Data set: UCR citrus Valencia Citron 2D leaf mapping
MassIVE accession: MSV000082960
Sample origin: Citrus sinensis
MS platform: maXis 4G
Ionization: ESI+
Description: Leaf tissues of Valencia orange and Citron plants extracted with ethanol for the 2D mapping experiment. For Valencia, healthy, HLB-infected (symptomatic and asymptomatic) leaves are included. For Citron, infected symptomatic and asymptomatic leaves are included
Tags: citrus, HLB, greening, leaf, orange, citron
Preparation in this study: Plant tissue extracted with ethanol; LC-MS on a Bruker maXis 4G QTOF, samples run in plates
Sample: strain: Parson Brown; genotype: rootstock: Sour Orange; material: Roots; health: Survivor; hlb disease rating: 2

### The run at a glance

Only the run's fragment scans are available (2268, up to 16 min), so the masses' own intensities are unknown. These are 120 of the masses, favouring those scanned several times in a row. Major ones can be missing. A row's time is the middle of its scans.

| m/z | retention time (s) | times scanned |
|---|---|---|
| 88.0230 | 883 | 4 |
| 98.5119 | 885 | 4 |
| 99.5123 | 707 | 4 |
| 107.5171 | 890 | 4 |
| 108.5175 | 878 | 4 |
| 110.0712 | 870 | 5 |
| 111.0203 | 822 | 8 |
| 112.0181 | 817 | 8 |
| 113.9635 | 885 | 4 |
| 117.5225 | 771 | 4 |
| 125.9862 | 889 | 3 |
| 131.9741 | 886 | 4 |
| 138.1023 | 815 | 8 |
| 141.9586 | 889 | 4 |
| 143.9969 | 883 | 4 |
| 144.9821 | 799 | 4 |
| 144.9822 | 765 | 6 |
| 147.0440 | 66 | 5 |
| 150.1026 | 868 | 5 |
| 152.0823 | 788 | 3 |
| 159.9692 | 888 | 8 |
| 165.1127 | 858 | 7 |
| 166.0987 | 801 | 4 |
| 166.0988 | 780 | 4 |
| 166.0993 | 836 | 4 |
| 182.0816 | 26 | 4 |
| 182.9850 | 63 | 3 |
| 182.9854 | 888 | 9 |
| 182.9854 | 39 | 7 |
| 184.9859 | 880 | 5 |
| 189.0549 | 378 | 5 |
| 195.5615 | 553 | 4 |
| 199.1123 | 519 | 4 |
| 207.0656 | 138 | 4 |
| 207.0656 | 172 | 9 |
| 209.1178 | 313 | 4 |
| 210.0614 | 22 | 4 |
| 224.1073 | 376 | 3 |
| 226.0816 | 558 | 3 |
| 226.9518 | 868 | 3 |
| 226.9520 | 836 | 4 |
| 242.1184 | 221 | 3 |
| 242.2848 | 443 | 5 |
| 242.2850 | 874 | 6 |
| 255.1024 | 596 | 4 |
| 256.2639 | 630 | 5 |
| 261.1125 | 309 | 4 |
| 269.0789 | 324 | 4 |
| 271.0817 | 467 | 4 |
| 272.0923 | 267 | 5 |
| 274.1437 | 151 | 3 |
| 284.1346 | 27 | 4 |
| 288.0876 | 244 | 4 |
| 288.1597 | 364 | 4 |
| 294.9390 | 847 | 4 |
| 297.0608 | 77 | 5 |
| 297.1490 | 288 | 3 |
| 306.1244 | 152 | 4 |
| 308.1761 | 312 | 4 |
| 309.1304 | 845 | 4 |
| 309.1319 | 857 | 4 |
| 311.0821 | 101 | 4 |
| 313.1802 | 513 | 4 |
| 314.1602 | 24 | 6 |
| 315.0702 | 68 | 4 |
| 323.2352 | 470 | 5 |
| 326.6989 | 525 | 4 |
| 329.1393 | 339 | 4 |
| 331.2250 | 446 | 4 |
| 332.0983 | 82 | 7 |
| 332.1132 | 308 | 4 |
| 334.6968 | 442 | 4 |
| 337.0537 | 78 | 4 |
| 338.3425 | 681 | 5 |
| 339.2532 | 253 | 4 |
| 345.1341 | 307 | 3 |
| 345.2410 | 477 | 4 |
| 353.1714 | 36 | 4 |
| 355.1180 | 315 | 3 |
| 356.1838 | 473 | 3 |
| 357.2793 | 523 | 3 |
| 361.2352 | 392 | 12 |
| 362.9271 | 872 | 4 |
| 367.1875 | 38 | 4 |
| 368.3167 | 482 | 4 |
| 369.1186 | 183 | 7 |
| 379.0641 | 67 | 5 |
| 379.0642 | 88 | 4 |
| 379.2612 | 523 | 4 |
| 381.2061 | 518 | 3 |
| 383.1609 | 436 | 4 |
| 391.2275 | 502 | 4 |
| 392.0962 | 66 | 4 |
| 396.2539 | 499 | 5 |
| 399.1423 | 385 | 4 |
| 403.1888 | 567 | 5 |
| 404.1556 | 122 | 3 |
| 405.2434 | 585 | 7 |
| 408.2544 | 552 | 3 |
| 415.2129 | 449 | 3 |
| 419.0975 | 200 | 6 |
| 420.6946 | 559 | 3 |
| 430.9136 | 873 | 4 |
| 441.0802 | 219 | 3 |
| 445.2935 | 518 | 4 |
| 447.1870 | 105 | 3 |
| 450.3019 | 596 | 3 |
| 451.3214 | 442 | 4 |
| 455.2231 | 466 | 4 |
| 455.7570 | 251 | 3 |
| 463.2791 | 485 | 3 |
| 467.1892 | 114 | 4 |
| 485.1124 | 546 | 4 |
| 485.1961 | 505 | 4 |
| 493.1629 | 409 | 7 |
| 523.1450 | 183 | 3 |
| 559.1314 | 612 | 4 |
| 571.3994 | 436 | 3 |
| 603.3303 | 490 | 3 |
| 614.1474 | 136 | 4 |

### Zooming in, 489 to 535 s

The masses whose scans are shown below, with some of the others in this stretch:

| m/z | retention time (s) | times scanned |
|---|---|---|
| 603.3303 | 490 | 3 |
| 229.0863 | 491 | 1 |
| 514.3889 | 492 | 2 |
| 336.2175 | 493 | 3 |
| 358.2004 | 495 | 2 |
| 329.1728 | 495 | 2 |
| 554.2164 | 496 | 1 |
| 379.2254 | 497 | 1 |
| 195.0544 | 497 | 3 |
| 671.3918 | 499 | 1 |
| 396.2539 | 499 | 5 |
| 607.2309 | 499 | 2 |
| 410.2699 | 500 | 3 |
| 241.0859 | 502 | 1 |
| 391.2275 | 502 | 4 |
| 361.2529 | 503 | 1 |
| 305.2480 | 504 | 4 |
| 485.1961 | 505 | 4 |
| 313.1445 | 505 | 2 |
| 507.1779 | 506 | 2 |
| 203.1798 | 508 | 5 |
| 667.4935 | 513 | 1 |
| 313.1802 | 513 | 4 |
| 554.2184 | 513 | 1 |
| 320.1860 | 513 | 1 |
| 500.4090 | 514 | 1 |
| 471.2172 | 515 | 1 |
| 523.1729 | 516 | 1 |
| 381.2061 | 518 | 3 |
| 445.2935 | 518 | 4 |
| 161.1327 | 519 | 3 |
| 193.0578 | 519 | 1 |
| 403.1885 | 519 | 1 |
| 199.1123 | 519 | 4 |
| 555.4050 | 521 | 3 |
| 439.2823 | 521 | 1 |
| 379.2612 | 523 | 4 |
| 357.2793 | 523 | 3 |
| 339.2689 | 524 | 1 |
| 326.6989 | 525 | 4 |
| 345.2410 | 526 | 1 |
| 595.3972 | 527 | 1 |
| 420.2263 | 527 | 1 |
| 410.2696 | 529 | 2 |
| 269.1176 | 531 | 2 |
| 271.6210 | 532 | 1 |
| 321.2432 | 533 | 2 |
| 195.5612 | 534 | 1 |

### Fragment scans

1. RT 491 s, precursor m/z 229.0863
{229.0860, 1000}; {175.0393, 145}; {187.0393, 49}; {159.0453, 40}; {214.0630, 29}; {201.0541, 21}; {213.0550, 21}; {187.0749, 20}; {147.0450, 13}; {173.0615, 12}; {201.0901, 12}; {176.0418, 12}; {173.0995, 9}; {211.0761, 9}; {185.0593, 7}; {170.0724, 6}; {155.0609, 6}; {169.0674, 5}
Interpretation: Composition C14H13O3+; not identified further. Confidence 1.00.
Peaks:
229.0860 C14H13O3+ (precursor)
214.0630 C13H10O3+•
213.0550 C13H9O3+
211.0761 C14H11O2+
201.0901 C13H13O2+
201.0541 C12H9O3+
187.0749 C12H11O2+
187.0393 C11H7O3+
185.0593 C12H9O2+
175.0393 C10H7O3+

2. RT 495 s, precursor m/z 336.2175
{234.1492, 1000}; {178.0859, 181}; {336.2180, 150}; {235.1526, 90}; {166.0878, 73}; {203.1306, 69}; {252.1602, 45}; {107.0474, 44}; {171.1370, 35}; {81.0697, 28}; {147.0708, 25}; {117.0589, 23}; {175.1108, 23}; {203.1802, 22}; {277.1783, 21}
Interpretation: C19H30NO4+; most likely C19H29NO4 as [M+H]+. No structure assigned. Confidence 0.92.
Peaks:
336.2180 C19H30NO4+ (precursor)
252.1602 C14H22NO3+
234.1492 C14H20NO2+
178.0859 C10H12NO2+

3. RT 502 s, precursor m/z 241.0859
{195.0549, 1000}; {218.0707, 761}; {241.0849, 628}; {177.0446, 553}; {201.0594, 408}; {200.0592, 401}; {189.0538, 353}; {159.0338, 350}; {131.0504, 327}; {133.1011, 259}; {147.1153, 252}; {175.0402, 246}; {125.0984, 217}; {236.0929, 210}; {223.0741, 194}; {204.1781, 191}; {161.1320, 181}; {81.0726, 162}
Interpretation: Mass differences fit H2O to 223.0741.

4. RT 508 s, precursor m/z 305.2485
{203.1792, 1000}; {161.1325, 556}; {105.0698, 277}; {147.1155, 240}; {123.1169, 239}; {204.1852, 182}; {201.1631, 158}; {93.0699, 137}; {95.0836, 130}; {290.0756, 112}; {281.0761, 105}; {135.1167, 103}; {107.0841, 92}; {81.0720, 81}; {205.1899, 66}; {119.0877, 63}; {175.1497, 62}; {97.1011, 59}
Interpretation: Composition C20H33O2+; not identified further. Confidence 1.00.
Peaks:
203.1792 C15H23+
201.1631 C15H21+
161.1325 C12H17+
135.1167 C10H15+
123.1169 C9H15+
105.0698 C8H9+
97.1011 C7H13+
93.0699 C7H9+

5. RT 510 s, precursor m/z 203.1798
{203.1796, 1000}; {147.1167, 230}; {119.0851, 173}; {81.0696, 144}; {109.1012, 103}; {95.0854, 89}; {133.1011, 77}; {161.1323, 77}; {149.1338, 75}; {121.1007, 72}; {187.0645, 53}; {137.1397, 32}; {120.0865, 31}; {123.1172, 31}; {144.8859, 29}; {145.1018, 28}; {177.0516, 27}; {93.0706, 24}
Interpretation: Composition C15H23+; not identified further. Confidence 1.00.
Peaks:
203.1796 C15H23+ (precursor)
161.1323 C12H17+
147.1167 C11H15+
145.1018 C11H13+
133.1011 C10H13+
123.1172 C9H15+
121.1007 C9H13+
119.0851 C9H11+
109.1012 C8H13+
95.0854 C7H11+
93.0706 C7H9+
81.0696 C6H9+

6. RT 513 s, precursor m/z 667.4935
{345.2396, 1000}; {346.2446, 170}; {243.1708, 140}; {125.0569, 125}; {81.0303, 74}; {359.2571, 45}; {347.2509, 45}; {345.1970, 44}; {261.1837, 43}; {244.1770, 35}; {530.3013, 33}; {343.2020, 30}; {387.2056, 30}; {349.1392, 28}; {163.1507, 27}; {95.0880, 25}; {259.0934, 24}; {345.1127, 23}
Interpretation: Ion formula probably C40H68NaO6+. Confidence 0.57.
Peaks:
359.2571 C23H35O3+
345.2396 C20H34NaO3+
261.1837 C17H25O2+
243.1708 C15H24NaO+
125.0569 C5H10NaO2+
81.0303 C3H6NaO+

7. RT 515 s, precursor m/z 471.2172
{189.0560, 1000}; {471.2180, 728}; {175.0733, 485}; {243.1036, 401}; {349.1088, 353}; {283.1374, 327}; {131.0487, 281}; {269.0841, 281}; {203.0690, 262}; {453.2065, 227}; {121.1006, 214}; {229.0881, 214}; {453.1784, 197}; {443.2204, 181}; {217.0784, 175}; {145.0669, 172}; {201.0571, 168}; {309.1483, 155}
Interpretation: Mass differences fit H2O to 453.2065, CO to 443.2204. Fragments with one fitting formula: 121.1006 C9H13+.

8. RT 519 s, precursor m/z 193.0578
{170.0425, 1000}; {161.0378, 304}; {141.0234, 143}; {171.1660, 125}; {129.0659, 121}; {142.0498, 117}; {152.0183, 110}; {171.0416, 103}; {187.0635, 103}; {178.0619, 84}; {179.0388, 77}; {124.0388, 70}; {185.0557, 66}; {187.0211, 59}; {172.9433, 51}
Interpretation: Fragments with one fitting formula: 142.0498 C6H8NO3+, 129.0659 C5H9N2O2+.

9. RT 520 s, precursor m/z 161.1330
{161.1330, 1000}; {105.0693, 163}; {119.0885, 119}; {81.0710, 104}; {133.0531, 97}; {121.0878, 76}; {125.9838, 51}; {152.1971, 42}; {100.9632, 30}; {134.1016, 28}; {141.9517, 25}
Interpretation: Composition C12H17+; not identified further. A better scan would help confirm this.

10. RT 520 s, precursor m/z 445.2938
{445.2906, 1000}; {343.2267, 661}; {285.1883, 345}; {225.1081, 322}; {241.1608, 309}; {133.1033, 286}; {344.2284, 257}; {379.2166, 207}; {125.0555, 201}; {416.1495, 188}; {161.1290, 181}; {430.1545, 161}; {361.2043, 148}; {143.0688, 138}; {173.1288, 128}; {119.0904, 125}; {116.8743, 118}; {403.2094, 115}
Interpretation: Composition C25H42NaO5+; not identified further. A better scan would help confirm this.

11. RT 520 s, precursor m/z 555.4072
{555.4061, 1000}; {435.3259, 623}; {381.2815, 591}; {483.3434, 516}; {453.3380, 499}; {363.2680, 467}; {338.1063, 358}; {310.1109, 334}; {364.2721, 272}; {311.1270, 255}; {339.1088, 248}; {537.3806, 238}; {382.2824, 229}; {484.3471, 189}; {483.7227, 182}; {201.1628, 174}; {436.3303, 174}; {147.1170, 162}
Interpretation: Ion formula probably C35H55O5+. A better scan would help confirm this.

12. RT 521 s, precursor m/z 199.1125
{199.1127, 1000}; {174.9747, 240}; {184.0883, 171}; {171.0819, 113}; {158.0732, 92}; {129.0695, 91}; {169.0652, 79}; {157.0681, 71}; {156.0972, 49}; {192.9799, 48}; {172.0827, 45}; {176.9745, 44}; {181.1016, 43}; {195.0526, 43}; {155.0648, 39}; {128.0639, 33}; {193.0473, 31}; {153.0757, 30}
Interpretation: Ion formula probably C14H15O+.

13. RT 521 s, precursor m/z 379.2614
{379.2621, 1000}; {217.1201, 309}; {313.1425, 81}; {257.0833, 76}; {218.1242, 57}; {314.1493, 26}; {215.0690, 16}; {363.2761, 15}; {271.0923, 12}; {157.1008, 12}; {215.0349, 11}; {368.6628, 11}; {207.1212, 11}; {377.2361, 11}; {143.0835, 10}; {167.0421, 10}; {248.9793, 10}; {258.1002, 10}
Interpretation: Ion formula probably C24H36NaO2+. Confidence 0.55.
Peaks:
379.2621 C24H36NaO2+ (precursor)
217.1201 C12H18NaO2+

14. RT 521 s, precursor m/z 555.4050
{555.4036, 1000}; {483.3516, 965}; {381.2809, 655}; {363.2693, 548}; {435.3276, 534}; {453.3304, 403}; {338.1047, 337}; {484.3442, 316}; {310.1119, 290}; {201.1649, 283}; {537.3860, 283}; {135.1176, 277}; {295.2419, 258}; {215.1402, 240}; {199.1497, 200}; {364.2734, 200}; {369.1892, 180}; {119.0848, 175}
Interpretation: Ion formula probably C35H55O5+. A better scan would help confirm this.

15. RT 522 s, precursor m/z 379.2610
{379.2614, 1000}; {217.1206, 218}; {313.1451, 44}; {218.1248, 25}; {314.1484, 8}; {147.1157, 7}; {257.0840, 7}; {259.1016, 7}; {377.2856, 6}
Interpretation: Composition C24H36NaO2+; not identified further. This ion alone may not settle the call. Confidence 0.98.
Peaks:
379.2614 C24H36NaO2+ (precursor)
217.1206 C12H18NaO2+

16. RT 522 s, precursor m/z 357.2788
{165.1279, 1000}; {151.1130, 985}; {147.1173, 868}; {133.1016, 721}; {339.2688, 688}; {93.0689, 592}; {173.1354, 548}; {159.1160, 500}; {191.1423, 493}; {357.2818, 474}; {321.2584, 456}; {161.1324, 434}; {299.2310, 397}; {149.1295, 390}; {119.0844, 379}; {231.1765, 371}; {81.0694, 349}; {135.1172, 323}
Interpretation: Composition C24H37O2+; not identified further. Confidence 1.00.
Peaks:
357.2818 C24H37O2+ (precursor)
339.2688 C24H35O+
321.2584 C24H33+
191.1423 C13H19O+
165.1279 C11H17O+
161.1324 C12H17+
159.1160 C12H15+
147.1173 C11H15+
135.1172 C10H15+
133.1016 C10H13+
93.0689 C7H9+
81.0694 C6H9+

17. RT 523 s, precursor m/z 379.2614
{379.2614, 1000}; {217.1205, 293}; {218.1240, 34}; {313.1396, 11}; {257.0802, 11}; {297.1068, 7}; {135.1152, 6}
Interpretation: Composition C24H36NaO2+; not identified further. This ion alone may not settle the call. Confidence 0.98.
Peaks:
379.2614 C24H36NaO2+ (precursor)
217.1205 C12H18NaO2+

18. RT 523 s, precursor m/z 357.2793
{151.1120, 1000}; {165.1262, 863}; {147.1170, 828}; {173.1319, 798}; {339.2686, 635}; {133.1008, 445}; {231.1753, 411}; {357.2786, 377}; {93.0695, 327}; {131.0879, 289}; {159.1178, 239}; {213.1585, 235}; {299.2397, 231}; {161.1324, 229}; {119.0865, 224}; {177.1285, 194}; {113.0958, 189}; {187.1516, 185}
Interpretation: Composition C24H37O2+; not identified further. Confidence 1.00.
Peaks:
357.2786 C24H37O2+ (precursor)
339.2686 C24H35O+
173.1319 C13H17+
161.1324 C12H17+
151.1120 C10H15O+
147.1170 C11H15+
133.1008 C10H13+
119.0865 C9H11+
113.0958 C7H13O+
93.0695 C7H9+

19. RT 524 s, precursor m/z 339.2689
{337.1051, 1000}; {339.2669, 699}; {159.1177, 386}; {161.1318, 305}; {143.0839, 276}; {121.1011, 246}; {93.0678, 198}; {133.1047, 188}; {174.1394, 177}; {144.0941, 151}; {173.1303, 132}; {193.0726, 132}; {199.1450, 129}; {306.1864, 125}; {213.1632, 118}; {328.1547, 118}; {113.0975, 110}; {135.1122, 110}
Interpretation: Ion formula probably C24H35O+. This ion alone may not settle the call. Much of the strong signal is not assigned to this ion.

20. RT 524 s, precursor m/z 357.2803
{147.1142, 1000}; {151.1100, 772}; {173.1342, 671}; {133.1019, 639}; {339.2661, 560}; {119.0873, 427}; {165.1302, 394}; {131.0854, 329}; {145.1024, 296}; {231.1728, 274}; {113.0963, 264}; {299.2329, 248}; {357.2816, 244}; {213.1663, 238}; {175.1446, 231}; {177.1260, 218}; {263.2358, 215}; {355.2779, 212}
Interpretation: Ion formula probably C24H37O2+. A better scan would help confirm this. Much of the strong signal is not assigned to this ion.

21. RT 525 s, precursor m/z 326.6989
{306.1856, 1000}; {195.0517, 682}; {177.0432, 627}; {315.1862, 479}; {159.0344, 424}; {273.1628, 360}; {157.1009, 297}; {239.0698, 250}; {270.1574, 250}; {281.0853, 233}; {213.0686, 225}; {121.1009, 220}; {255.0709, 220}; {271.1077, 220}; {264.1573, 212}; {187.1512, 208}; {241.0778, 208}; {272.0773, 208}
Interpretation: Fragments with one fitting formula: 121.1009 C9H13+.

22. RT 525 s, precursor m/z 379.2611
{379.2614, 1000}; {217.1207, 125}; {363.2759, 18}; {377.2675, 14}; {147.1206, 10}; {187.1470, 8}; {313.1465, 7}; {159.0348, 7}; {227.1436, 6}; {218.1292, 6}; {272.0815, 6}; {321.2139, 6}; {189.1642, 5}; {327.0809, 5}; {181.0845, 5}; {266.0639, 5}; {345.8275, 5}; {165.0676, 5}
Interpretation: Composition C24H36NaO2+; not identified further. This ion alone may not settle the call. Confidence 0.98.
Peaks:
379.2614 C24H36NaO2+ (precursor)
227.1436 C16H19O+
217.1207 C12H18NaO2+
189.1642 C14H21+

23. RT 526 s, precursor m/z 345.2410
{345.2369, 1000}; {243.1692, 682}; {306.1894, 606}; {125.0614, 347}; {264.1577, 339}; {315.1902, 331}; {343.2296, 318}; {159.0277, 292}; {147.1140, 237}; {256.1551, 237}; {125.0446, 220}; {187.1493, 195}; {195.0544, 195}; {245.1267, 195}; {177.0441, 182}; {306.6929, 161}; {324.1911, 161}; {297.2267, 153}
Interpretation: Unknown.

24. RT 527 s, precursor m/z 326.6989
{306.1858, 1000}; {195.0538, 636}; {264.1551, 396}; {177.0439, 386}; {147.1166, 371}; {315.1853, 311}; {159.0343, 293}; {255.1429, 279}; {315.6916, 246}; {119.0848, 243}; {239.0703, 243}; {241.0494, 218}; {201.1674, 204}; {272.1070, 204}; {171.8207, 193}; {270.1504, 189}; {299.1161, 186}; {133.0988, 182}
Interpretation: Fragments with one fitting formula: 119.0848 C9H11+.

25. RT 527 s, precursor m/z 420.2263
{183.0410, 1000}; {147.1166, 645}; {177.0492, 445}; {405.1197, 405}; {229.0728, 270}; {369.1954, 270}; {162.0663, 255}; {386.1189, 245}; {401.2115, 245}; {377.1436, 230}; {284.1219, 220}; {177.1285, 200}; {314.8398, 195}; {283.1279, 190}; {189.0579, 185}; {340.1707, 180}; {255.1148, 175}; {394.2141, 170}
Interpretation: Fragments with one fitting formula: 147.1166 C11H15+.

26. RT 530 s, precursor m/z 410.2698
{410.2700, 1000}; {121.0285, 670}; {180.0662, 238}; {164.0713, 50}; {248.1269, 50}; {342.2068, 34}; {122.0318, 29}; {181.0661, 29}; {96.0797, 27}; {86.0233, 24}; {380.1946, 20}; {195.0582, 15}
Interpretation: Ion formula probably C26H36NO3+. Confidence 0.81.
Peaks:
410.2700 C26H36NO3+ (precursor)
342.2068 C21H28NO3+
180.0662 C9H10NO3+
164.0713 C9H10NO2+
121.0285 C7H5O2+

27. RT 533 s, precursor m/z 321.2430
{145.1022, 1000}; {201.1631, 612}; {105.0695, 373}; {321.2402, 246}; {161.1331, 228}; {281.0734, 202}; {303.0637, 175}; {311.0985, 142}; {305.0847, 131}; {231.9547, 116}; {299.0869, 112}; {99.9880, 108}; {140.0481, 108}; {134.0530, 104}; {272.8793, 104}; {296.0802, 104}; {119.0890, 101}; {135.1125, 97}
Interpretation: Composition C20H33O3+; not identified further.

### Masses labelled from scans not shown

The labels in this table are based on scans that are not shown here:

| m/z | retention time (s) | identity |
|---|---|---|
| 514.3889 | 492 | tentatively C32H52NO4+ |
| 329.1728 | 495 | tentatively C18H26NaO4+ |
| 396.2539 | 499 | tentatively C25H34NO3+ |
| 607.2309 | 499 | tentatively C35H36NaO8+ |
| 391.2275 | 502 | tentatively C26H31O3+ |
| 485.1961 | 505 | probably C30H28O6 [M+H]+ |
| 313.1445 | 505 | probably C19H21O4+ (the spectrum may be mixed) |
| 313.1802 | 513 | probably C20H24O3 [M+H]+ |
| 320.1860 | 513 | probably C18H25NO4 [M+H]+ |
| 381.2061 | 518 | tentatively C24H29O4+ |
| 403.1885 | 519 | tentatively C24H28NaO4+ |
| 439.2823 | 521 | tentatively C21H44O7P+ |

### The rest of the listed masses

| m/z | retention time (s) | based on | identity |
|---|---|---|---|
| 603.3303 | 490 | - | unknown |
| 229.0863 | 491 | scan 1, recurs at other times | C14H13O3+ (perhaps background, or a peak's tail) |
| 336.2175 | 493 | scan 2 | probably C19H29NO4 [M+H]+ |
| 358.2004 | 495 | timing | probably [M+Na]+ of the molecule that gives 336.2175 (C19H29NO4) |
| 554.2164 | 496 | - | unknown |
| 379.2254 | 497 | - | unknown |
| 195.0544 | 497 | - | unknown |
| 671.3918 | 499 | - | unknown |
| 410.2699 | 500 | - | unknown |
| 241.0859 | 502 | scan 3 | unknown |
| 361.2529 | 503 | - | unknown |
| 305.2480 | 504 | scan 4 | C20H33O2+ |
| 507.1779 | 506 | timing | probably [M+Na]+ of the molecule that gives 485.1961 (C30H28O6) |
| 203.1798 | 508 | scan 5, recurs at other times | C15H23+ (perhaps background, or a peak's tail) |
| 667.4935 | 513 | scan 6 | tentatively C40H68NaO6+ |
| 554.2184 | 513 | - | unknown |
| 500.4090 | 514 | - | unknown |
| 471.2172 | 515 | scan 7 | unknown |
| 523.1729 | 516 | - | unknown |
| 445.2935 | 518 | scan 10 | probably C25H42NaO5+ |
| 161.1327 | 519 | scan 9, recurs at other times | probably C12H17+ (perhaps background, or a peak's tail) |
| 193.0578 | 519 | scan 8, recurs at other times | unknown (perhaps background, or a peak's tail) |
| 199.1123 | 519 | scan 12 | tentatively C14H15O+ |
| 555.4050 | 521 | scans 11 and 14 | tentatively C35H55O5+ |
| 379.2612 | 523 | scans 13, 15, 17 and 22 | tentatively C24H36NaO2+ |
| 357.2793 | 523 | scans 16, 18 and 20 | C24H37O2+ |
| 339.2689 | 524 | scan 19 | tentatively C24H35O+ (the spectrum may be mixed) |
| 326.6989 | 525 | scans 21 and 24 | unknown |
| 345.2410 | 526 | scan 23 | unknown |
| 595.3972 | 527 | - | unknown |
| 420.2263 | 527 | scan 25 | unknown |
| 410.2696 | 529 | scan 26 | tentatively C26H36NO3+ |
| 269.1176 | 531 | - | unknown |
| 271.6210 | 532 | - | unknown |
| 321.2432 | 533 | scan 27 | probably C20H33O3+ |
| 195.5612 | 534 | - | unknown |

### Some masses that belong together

- At 493 s, 2 masses probably come from one molecule, C19H29NO4: 336.2175 [M+H]+ and 358.2004 [M+Na]+.
- At 505 s, 2 masses probably come from one molecule, C30H28O6: 485.1961 [M+H]+ and 507.1779 [M+Na]+.